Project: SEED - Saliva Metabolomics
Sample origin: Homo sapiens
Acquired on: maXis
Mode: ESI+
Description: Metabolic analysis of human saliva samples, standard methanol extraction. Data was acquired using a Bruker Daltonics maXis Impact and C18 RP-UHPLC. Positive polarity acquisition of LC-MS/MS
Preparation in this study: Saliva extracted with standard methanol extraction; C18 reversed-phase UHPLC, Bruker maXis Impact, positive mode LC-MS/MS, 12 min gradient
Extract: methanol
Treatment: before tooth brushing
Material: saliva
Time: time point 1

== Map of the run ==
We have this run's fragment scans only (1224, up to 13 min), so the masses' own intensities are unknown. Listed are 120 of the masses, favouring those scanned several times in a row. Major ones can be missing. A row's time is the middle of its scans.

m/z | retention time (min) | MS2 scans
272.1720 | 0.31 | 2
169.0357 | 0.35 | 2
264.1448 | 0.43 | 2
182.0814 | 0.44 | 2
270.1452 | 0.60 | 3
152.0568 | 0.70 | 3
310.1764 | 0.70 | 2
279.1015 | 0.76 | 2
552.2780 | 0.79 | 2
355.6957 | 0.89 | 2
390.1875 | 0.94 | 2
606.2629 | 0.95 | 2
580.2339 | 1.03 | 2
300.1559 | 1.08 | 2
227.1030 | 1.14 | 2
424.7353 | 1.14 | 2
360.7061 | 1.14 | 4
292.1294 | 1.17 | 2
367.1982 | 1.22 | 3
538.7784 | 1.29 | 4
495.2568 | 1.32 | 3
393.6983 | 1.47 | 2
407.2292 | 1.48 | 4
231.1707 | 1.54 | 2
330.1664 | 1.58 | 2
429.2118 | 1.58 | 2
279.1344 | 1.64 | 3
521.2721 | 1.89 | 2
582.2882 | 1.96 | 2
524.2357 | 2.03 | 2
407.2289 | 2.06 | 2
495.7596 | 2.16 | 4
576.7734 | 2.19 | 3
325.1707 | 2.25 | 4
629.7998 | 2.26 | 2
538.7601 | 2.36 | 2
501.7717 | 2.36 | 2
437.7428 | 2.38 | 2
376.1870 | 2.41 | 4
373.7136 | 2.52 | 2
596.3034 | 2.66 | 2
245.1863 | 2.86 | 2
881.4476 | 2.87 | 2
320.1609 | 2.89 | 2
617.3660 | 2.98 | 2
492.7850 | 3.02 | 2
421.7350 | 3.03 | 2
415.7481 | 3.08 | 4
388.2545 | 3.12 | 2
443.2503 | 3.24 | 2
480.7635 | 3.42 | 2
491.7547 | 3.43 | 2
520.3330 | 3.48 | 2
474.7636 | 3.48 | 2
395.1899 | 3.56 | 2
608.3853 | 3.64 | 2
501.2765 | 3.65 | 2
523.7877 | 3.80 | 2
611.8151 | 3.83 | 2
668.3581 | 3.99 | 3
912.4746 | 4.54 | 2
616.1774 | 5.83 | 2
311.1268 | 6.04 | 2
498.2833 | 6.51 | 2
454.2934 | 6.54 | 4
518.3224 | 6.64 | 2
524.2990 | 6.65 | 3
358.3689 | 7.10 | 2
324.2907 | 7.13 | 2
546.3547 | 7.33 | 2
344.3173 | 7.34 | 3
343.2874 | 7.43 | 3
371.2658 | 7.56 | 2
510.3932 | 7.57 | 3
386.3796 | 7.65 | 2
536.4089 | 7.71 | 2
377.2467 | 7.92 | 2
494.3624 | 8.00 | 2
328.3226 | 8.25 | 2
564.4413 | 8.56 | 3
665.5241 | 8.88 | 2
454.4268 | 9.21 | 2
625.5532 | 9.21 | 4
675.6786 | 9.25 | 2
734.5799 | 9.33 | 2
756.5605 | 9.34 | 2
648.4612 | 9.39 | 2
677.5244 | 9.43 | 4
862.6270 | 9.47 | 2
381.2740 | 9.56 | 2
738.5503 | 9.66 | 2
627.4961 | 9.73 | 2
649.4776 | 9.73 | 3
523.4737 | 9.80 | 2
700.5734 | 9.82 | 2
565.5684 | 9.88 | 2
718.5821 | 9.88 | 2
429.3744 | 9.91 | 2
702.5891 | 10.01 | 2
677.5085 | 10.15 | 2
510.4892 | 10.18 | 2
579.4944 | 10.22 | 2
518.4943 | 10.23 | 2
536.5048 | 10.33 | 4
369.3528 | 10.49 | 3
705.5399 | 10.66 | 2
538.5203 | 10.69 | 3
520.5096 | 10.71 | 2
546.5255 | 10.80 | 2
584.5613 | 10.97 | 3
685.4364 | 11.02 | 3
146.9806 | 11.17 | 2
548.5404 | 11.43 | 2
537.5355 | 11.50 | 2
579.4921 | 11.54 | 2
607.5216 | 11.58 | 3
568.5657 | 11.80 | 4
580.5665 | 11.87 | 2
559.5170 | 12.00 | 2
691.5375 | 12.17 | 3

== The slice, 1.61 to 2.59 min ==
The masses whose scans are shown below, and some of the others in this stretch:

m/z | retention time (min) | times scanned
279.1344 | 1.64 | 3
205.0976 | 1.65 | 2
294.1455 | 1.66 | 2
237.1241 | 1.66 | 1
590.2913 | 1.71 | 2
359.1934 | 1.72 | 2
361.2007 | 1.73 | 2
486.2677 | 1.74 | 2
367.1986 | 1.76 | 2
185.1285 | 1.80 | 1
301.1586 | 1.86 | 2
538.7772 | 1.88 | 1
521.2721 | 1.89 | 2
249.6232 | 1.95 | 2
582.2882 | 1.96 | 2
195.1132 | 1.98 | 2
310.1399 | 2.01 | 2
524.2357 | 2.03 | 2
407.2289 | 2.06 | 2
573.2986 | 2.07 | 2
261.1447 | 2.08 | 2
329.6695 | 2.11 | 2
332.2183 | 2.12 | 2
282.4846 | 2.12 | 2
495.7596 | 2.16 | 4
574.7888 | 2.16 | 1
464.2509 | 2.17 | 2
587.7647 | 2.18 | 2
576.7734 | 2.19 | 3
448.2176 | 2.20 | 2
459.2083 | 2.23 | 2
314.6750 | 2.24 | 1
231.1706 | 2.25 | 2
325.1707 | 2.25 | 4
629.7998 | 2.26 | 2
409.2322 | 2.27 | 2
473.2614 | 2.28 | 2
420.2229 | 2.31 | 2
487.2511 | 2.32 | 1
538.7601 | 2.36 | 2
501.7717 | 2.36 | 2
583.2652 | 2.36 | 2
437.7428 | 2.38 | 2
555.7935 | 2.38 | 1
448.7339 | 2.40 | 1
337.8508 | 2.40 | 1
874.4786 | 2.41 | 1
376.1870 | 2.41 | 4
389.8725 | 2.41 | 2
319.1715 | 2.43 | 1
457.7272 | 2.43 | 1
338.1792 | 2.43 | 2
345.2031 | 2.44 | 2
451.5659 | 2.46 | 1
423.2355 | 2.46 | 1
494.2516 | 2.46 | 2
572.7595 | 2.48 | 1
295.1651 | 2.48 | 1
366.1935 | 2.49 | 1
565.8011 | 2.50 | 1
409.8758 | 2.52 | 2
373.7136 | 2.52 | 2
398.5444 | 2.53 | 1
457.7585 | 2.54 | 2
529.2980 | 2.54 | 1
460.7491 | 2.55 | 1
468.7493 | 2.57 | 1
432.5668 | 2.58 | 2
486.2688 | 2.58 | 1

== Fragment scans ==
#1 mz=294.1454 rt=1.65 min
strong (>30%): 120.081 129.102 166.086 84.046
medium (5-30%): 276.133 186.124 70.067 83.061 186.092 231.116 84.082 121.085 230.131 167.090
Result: Likely Gln-Phe, NC(=O)CCC(N)C(=O)NC(Cc1ccccc1)C(=O)O or a close isomer (C14H19N3O4, [M+H]+). Confidence 0.70.
Peak formulas, by exact mass: 83.061 C4H7N2+; 84.046 C4H6NO+; 84.082 C5H10N+; 120.081 C8H10N+; 129.102 C6H13N2O+; 166.086 C9H12NO2+; 186.092 C12H12NO+; 186.124 C8H16N3O2+

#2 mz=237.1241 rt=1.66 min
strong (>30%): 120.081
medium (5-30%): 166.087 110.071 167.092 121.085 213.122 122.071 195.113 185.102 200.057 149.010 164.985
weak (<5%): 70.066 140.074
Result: C12H17N2O3+; most likely C12H16N2O3 as [M+H]+. No structure assigned. Confidence 0.93.
Peak formulas, by exact mass: 70.066 C4H8N+; 120.081 C8H10N+; 166.087 C9H12NO2+ (loss of C3H5NO); 195.113 C10H15N2O2+ (loss of C2H2O)
Ranked candidates for C12H16N2O3 [M+H]+: beta-Ala-Phe, NCCC(=O)NC(Cc1ccccc1)C(=O)O (16%); Ala-phe, CC(N)C(=O)NC(Cc1ccccc1)C(=O)O (14%); not listed (70%)

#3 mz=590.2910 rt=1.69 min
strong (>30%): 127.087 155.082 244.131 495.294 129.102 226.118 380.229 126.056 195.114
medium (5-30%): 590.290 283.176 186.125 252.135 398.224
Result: Small ions: 126.056 C6H8NO2+. No confident formula. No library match.

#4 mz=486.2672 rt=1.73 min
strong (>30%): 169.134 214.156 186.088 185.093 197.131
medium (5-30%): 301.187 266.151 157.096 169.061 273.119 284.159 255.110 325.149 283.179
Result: Small ions: 169.134 C9H17N2O+, 169.061 C7H9N2O3+. No confident formula. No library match.

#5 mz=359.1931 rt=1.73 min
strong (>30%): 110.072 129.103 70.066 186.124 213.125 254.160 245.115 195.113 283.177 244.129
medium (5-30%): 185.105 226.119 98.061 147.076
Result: Tentative composition C15H27N4O6+. Confidence 0.55.
Peak formulas, by exact mass: 70.066 C4H8N+; 98.061 C5H8NO+; 110.072 C5H8N3+; 129.103 C6H13N2O+; 185.105 C7H13N4O2+; 186.124 C8H16N3O2+; 195.113 C10H15N2O2+; 213.125 C10H17N2O3+; 226.119 C10H16N3O3+; 244.129 C10H18N3O4+; 245.115 C10H17N2O5+; 254.160 C10H24NO6+; 283.177 C13H23N4O3+ (loss of C2H4O3)
Ranked candidates for C15H26N4O6 [M+H]+: CC(C)(O)C(N)C(=O)N1CCCC1C(=O)NC(CCC(N)=O)C(=O)O (in silico) (12%); not listed (88%)

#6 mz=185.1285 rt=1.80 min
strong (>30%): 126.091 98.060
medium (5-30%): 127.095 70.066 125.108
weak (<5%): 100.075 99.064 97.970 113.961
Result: C9H17N2O2+; most likely C9H16N2O2 as [M+H]+. No structure assigned. Confidence 0.97. Likely class: Pyrrolidines.
Peak formulas, by exact mass: 98.060 C5H8NO+ (loss of C4H9NO); 100.075 C5H10NO+ (loss of C4H7NO); 125.108 C7H13N2+ (loss of C2H4O2); 126.091 C7H12NO+ (loss of C2H5NO)
Ranked candidates for C9H16N2O2 [M+H]+: N-[3-(2-oxopyrrolidin-1-yl)propyl]acetamide, CC(=O)NCCCN1CCCC1=O (60%); not listed (40%)

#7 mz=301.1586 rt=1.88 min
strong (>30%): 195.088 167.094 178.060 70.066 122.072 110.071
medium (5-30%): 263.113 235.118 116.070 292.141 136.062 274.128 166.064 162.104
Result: Small ions: 116.070 C5H10NO2+, 70.066 C4H8N+. Commonly read as 70.066 (proline immonium), though other structures fit. No confident formula. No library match.

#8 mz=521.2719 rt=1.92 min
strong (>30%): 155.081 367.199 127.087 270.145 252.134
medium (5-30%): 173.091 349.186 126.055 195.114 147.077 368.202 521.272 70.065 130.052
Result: C24H37N6O7+; most likely C24H36N6O7 as [M+H]+. No structure assigned. Confidence 0.95.
Peak formulas, by exact mass: 70.065 C4H8N+; 126.055 C6H8NO2+; 127.087 C6H11N2O+; 147.077 C5H11N2O3+; 155.081 C5H9N5O+•; 195.114 C10H15N2O2+; 252.134 C12H18N3O3+; 270.145 C12H20N3O4+; 367.199 C17H27N4O5+; 521.272 precursor
Ranked candidates for C24H36N6O7 [M+H]+: NCC(=O)N1CCCC1C(=O)N1CCCC1C(=O)N1CCCC1C(=O)N1CCCC1C(=O)NCC(=O)O (in silico) (19%); O=C(NCC(=O)N1CCCC1C(=O)N1CCCC1C(=O)NCC(=O)N1CCCC1C(=O)O)C1CCCN1 (11%); not listed (70%)

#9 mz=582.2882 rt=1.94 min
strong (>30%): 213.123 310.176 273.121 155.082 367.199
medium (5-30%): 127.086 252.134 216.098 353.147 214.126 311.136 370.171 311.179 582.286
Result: C25H40N7O9+; most likely C25H39N7O9 as [M+H]+. No structure assigned. Confidence 0.93.
Peak formulas, by exact mass: 155.082 C7H11N2O2+; 216.098 C6H12N6O3+•; 273.121 C10H17N4O5+; 353.147 C15H21N4O6+; 582.286 precursor
Ranked candidates for C25H39N7O9 [M+H]+: NC(=O)CCC(NC(=O)C(N)CO)C(=O)NCC(=O)N1CCCC1C(=O)N1CCCC1C(=O)N1CCCC1C(=O)O (in silico) (22%); not listed (78%)

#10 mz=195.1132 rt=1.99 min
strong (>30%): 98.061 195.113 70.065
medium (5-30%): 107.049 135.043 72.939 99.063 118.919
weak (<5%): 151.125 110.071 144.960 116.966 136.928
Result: Tentative composition C10H15N2O2+. Possibly formed in the source. Confidence 0.67.
Peak formulas, by exact mass: 70.065 C4H8N+; 98.061 C5H8NO+ (loss of C5H7NO); 107.049 C7H7O+ (loss of C3H8N2O); 195.113 precursor

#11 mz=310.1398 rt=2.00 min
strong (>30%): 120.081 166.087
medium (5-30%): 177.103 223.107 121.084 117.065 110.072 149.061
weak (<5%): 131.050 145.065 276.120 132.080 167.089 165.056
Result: Likely Ser-Gly-Phe, NC(CO)C(=O)NCC(=O)NC(Cc1ccccc1)C(=O)O or a close isomer (C14H19N3O5, [M+H]+). Confidence 0.74.
Peak formulas, by exact mass: 110.072 C5H8N3+; 120.081 C8H10N+; 131.050 C9H7O+; 145.065 C10H9O+; 149.061 C9H9O2+; 166.087 C9H12NO2+; 177.103 C10H13N2O+

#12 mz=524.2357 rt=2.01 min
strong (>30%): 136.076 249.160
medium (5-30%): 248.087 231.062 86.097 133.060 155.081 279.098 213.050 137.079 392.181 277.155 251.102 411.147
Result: C23H34N5O9+; most likely C23H33N5O9 as [M+H]+. No structure assigned. Confidence 0.99. Likely class: Polypeptides.
Peak formulas, by exact mass: 86.097 C5H12N+; 136.076 C8H10NO+; 155.081 C7H11N2O2+; 213.050 C6H7N5O4+•; 231.062 C8H11N2O6+; 249.160 C14H21N2O2+; 277.155 C15H21N2O3+; 279.098 C13H15N2O5+

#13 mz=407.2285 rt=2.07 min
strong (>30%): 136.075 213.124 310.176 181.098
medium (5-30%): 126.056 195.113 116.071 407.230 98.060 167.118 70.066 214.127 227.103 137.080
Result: C20H31N4O5+; most likely C20H30N4O5 as [M+H]+. No structure assigned. Confidence 0.98.
Peak formulas, by exact mass: 70.066 C4H8N+; 98.060 C5H8NO+; 116.071 C5H10NO2+; 126.056 C6H8NO2+; 136.075 C8H10NO+; 167.118 C9H15N2O+; 181.098 C9H13N2O2+; 195.113 C10H15N2O2+; 213.124 C10H17N2O3+; 227.103 C10H15N2O4+; 407.230 precursor
Ranked candidates for C20H30N4O5 [M+H]+: O=C(O)C1CCCN1C(=O)C1CCCN1C(=O)C1CCCN1C(=O)C1CCCN1 (in silico) (19%); O=C(OC(=O)C1CCCN1C(=O)C1CCCN1)C1CCCN1C(=O)C1CCCN1 (6%); not listed (75%)

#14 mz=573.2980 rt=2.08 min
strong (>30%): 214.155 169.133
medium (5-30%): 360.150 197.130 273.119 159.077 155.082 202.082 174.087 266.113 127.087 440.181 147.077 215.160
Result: Small ions: 159.077 C6H11N2O3+, 147.077 C5H11N2O3+, 127.087 C6H11N2O+. No confident formula. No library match.

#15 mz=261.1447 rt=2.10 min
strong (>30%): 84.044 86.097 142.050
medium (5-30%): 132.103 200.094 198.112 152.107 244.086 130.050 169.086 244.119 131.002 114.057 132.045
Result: Likely gamma-Glutamylleucine, CC(C)CC(NC(=O)CCC(N)C(=O)O)C(=O)O or a close isomer (C11H20N2O5, [M+H]+). Confidence 0.88. Likely class: Carboxylic acids and derivatives.
Peak formulas, by exact mass: 84.044 C4H6NO+; 86.097 C5H12N+; 130.050 C5H8NO3+; 132.045 C8H6NO+; 132.103 C6H14NO2+; 142.050 C6H8NO3+; 169.086 C9H13O3+ (loss of C2H8N2O2); 198.112 C10H16NO3+ (loss of CH5NO2); 244.119 C11H18NO5+ (loss of NH3)
Ranked candidates for C11H20N2O5 [M+H]+: gamma-Glutamylleucine, CC(C)CC(NC(=O)CCC(N)C(=O)O)C(=O)O (46%); gamma-Glu-Ile, CCC(C)C(NC(=O)CCC(N)C(=O)O)C(=O)O (5%); CC(C)CC(NC(CCC(N)=O)C(=O)O)C(=O)O (4%); Glu-Leu, CC(C)CC(NC(=O)C(N)CCC(=O)O)C(=O)O (3%); not listed (42%)

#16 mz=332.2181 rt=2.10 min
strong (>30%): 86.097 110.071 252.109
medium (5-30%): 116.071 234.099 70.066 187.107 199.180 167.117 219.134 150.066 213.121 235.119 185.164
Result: Tentative composition C15H30N3O5+. Confidence 0.71.
Peak formulas, by exact mass: 70.066 C4H8N+; 86.097 C5H12N+; 110.071 C5H8N3+; 116.071 C5H10NO2+; 150.066 C7H8N3O+; 199.180 C11H23N2O+; 219.134 C9H19N2O4+

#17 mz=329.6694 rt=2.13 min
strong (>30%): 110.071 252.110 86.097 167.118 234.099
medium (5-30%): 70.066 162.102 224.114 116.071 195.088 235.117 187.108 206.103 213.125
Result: Small ions: 116.071 C5H10NO2+, 110.071 C5H8N3+, 86.097 C5H12N+, 70.066 C4H8N+. Commonly read as 110.071 (histidine immonium), 86.097 (leucine or isoleucine immonium), 70.066 (proline immonium), though other structures fit. No confident formula. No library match.

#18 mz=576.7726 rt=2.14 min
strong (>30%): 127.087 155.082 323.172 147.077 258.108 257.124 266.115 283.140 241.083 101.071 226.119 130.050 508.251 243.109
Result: Small ions: 155.082 C7H11N2O2+, 147.077 C5H11N2O3+, 130.050 C5H8NO3+, 101.071 C4H9N2O+. No confident formula. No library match.

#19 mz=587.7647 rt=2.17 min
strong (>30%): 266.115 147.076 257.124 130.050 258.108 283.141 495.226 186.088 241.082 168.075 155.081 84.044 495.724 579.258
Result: Small ions: 130.050 C5H8NO3+, 84.044 C4H6NO+. Commonly read as 84.044 (glutamate or glutamine fragment), though other structures fit. No confident formula. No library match.

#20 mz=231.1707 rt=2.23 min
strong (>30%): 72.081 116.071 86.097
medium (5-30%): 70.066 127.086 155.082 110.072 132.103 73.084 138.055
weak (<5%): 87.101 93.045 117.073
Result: C11H23N2O3+; most likely C11H22N2O3 as [M+H]+. No structure assigned. Confidence 0.97.
Peak formulas, by exact mass: 70.066 C4H8N+; 72.081 C4H10N+; 86.097 C5H12N+; 116.071 C5H10NO2+; 127.086 C6H11N2O+; 132.103 C6H14NO2+ (loss of C5H9NO)

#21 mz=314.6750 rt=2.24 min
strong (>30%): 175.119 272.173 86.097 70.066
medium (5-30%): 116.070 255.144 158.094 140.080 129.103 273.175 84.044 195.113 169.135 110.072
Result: Small ions: 110.072 C5H8N3+, 86.097 C5H12N+, 70.066 C4H8N+. Commonly read as 86.097 (leucine or isoleucine immonium), 70.066 (proline immonium), though other structures fit. No confident formula. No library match.

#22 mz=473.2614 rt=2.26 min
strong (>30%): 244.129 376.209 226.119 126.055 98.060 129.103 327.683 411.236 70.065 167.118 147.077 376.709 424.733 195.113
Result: Small ions: 147.077 C5H11N2O3+, 129.103 C6H13N2O+, 126.055 C6H8NO2+, 70.065 C4H8N+. Commonly read as 70.065 (proline immonium), though other structures fit. No confident formula. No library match.

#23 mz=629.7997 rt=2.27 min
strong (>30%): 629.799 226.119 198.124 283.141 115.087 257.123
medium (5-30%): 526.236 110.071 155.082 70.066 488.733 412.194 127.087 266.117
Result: Small ions: 155.082 C7H11N2O2+, 115.087 C5H11N2O+, 110.071 C5H8N3+, 70.066 C4H8N+. Commonly read as 110.071 (histidine immonium), 70.066 (proline immonium), though other structures fit. No confident formula. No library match.

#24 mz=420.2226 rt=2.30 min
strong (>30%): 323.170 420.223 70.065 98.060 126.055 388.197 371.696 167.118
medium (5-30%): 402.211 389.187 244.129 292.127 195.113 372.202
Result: Losses from the precursor: CH4O to 388.197. Small ions: 98.060 C5H8NO+, 70.065 C4H8N+. Commonly read as 70.065 (proline immonium), though other structures fit. No confident formula. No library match.

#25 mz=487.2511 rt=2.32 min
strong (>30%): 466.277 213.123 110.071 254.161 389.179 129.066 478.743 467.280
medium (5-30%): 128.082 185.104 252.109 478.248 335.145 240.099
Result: Small ions: 129.066 C5H9N2O2+, 128.082 C5H10N3O+, 110.071 C5H8N3+. Commonly read as 110.071 (histidine immonium), though other structures fit. No confident formula. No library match.

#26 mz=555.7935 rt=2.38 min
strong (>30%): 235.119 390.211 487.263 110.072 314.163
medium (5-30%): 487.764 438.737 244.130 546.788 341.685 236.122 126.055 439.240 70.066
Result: Small ions: 126.055 C6H8NO2+, 110.072 C5H8N3+, 70.066 C4H8N+. Commonly read as 110.072 (histidine immonium), 70.066 (proline immonium), though other structures fit. No confident formula. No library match.

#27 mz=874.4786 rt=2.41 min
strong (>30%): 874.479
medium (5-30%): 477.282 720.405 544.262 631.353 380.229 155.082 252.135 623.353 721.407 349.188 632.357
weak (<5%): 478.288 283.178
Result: Small ions: 155.082 C7H11N2O2+. No confident formula. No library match.

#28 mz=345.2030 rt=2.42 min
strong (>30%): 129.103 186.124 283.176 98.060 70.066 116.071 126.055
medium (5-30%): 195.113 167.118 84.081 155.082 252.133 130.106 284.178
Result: Small ions: 129.103 C6H13N2O+, 116.071 C5H10NO2+, 98.060 C5H8NO+, 84.081 C5H10N+, 70.066 C4H8N+. Commonly read as 84.081 (lysine or pipecolate immonium), 70.066 (proline immonium), though other structures fit. No confident formula. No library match.

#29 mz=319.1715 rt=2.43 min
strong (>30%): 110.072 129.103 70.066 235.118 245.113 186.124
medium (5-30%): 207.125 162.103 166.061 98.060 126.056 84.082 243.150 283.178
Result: Small ions: 162.103 C9H12N3+, 110.072 C5H8N3+, 84.082 C5H10N+, 70.066 C4H8N+. Commonly read as 110.072 (histidine immonium), 84.082 (lysine or pipecolate immonium), 70.066 (proline immonium), though other structures fit. No confident formula. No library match.

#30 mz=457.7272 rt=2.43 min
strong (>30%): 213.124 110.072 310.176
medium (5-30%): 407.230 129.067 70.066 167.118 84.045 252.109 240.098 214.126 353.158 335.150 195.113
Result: Small ions: 84.045 C4H6NO+, 70.066 C4H8N+. Commonly read as 84.045 (glutamate or glutamine fragment), 70.066 (proline immonium), though other structures fit. No confident formula. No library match.

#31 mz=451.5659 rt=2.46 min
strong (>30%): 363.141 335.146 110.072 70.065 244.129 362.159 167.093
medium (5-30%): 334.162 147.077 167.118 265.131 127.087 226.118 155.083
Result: Small ions: 167.118 C9H15N2O+, 147.077 C5H11N2O3+, 110.072 C5H8N3+, 70.065 C4H8N+. Commonly read as 110.072 (histidine immonium), 70.065 (proline immonium), though other structures fit. No confident formula. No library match.

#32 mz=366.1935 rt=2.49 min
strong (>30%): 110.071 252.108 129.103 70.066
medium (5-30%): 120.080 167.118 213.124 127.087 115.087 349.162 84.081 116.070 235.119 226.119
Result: Small ions: 129.103 C6H13N2O+, 120.080 C8H10N+, 115.087 C5H11N2O+, 110.071 C5H8N3+, 84.081 C5H10N+, 70.066 C4H8N+. Commonly read as 120.080 (phenylalanine immonium), 110.071 (histidine immonium), 84.081 (lysine or pipecolate immonium), though other structures fit. No confident formula. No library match.

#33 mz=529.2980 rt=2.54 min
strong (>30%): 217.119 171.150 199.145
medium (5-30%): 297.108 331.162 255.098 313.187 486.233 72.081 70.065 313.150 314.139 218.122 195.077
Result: C23H41N6O8+; most likely C23H40N6O8 as [M+H]+. No structure assigned. Confidence 0.93.
Peak formulas, by exact mass: 70.065 C4H8N+; 72.081 C4H10N+; 171.150 C9H19N2O+; 195.077 C9H11N2O3+; 199.145 C10H19N2O2+; 217.119 C9H17N2O4+; 255.098 C11H15N2O5+; 313.150 C13H21N4O5+; 331.162 C13H23N4O6+
Ranked candidates for C23H40N6O8 [M+H]+: CC(C)C(N)C(=O)NC(C(=O)NC(CC(N)=O)C(=O)N1CCCC1C(=O)NC(C(=O)O)C(C)O)C(C)C (in silico) (17%); not listed (83%)

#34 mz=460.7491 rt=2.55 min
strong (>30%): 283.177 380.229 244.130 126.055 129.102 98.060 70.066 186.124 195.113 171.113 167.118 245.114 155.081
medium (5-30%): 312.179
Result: Small ions: 98.060 C5H8NO+, 70.066 C4H8N+. Commonly read as 70.066 (proline immonium), though other structures fit. No confident formula. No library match.

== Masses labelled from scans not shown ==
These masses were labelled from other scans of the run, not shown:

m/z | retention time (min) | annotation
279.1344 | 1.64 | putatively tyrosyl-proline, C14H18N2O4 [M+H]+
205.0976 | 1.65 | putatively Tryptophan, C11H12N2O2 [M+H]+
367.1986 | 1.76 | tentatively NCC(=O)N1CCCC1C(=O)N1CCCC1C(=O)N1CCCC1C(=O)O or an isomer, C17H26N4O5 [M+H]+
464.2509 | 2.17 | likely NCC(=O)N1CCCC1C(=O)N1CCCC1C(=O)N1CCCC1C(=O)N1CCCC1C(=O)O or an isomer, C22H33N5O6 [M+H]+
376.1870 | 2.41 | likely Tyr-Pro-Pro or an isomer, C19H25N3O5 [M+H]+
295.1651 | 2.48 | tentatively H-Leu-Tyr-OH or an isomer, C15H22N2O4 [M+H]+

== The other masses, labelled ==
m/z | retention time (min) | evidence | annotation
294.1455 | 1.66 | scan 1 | likely Gln-Phe or an isomer, C14H19N3O4 [M+H]+
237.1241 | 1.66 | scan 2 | probably C12H16N2O3 [M+H]+
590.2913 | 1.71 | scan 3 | no label
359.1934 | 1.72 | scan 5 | tentatively C15H27N4O6+
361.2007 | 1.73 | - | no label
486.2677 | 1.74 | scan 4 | no label
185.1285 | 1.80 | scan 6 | probably C9H16N2O2 [M+H]+
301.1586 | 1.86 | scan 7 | no label
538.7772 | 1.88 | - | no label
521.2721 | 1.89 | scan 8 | probably C24H36N6O7 [M+H]+
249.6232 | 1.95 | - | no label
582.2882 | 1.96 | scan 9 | probably C25H39N7O9 [M+H]+
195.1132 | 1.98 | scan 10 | tentatively C10H15N2O2+
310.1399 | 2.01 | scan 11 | likely Ser-Gly-Phe or an isomer, C14H19N3O5 [M+H]+
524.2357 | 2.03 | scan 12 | probably C23H33N5O9 [M+H]+
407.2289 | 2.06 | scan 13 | probably C20H30N4O5 [M+H]+
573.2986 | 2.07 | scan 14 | no label
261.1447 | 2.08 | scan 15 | likely gamma-Glutamylleucine or an isomer, C11H20N2O5 [M+H]+
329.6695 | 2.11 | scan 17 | no label
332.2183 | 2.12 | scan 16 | tentatively C15H30N3O5+
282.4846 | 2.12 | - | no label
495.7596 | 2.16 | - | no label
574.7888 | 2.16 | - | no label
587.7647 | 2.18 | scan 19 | no label
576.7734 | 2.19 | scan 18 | no label
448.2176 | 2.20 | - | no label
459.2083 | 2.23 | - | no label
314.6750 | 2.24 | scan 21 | no label
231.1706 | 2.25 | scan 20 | probably C11H22N2O3 [M+H]+
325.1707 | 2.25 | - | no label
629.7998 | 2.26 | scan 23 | no label
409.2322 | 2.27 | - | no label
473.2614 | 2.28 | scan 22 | no label
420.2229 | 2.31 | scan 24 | no label
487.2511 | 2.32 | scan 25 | no label
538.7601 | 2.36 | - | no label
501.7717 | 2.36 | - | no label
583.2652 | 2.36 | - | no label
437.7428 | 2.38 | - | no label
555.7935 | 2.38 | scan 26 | no label
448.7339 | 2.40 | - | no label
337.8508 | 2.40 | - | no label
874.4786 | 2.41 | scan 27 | no label
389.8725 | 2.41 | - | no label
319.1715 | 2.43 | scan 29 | no label
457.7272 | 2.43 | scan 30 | no label
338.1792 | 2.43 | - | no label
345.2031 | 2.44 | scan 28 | no label
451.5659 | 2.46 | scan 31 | no label
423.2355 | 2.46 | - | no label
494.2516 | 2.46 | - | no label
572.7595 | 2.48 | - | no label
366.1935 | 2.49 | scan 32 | no label
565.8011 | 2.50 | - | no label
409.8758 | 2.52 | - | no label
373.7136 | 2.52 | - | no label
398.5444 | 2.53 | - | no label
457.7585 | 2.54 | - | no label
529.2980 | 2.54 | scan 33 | probably C23H40N6O8 [M+H]+
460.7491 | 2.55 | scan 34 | no label
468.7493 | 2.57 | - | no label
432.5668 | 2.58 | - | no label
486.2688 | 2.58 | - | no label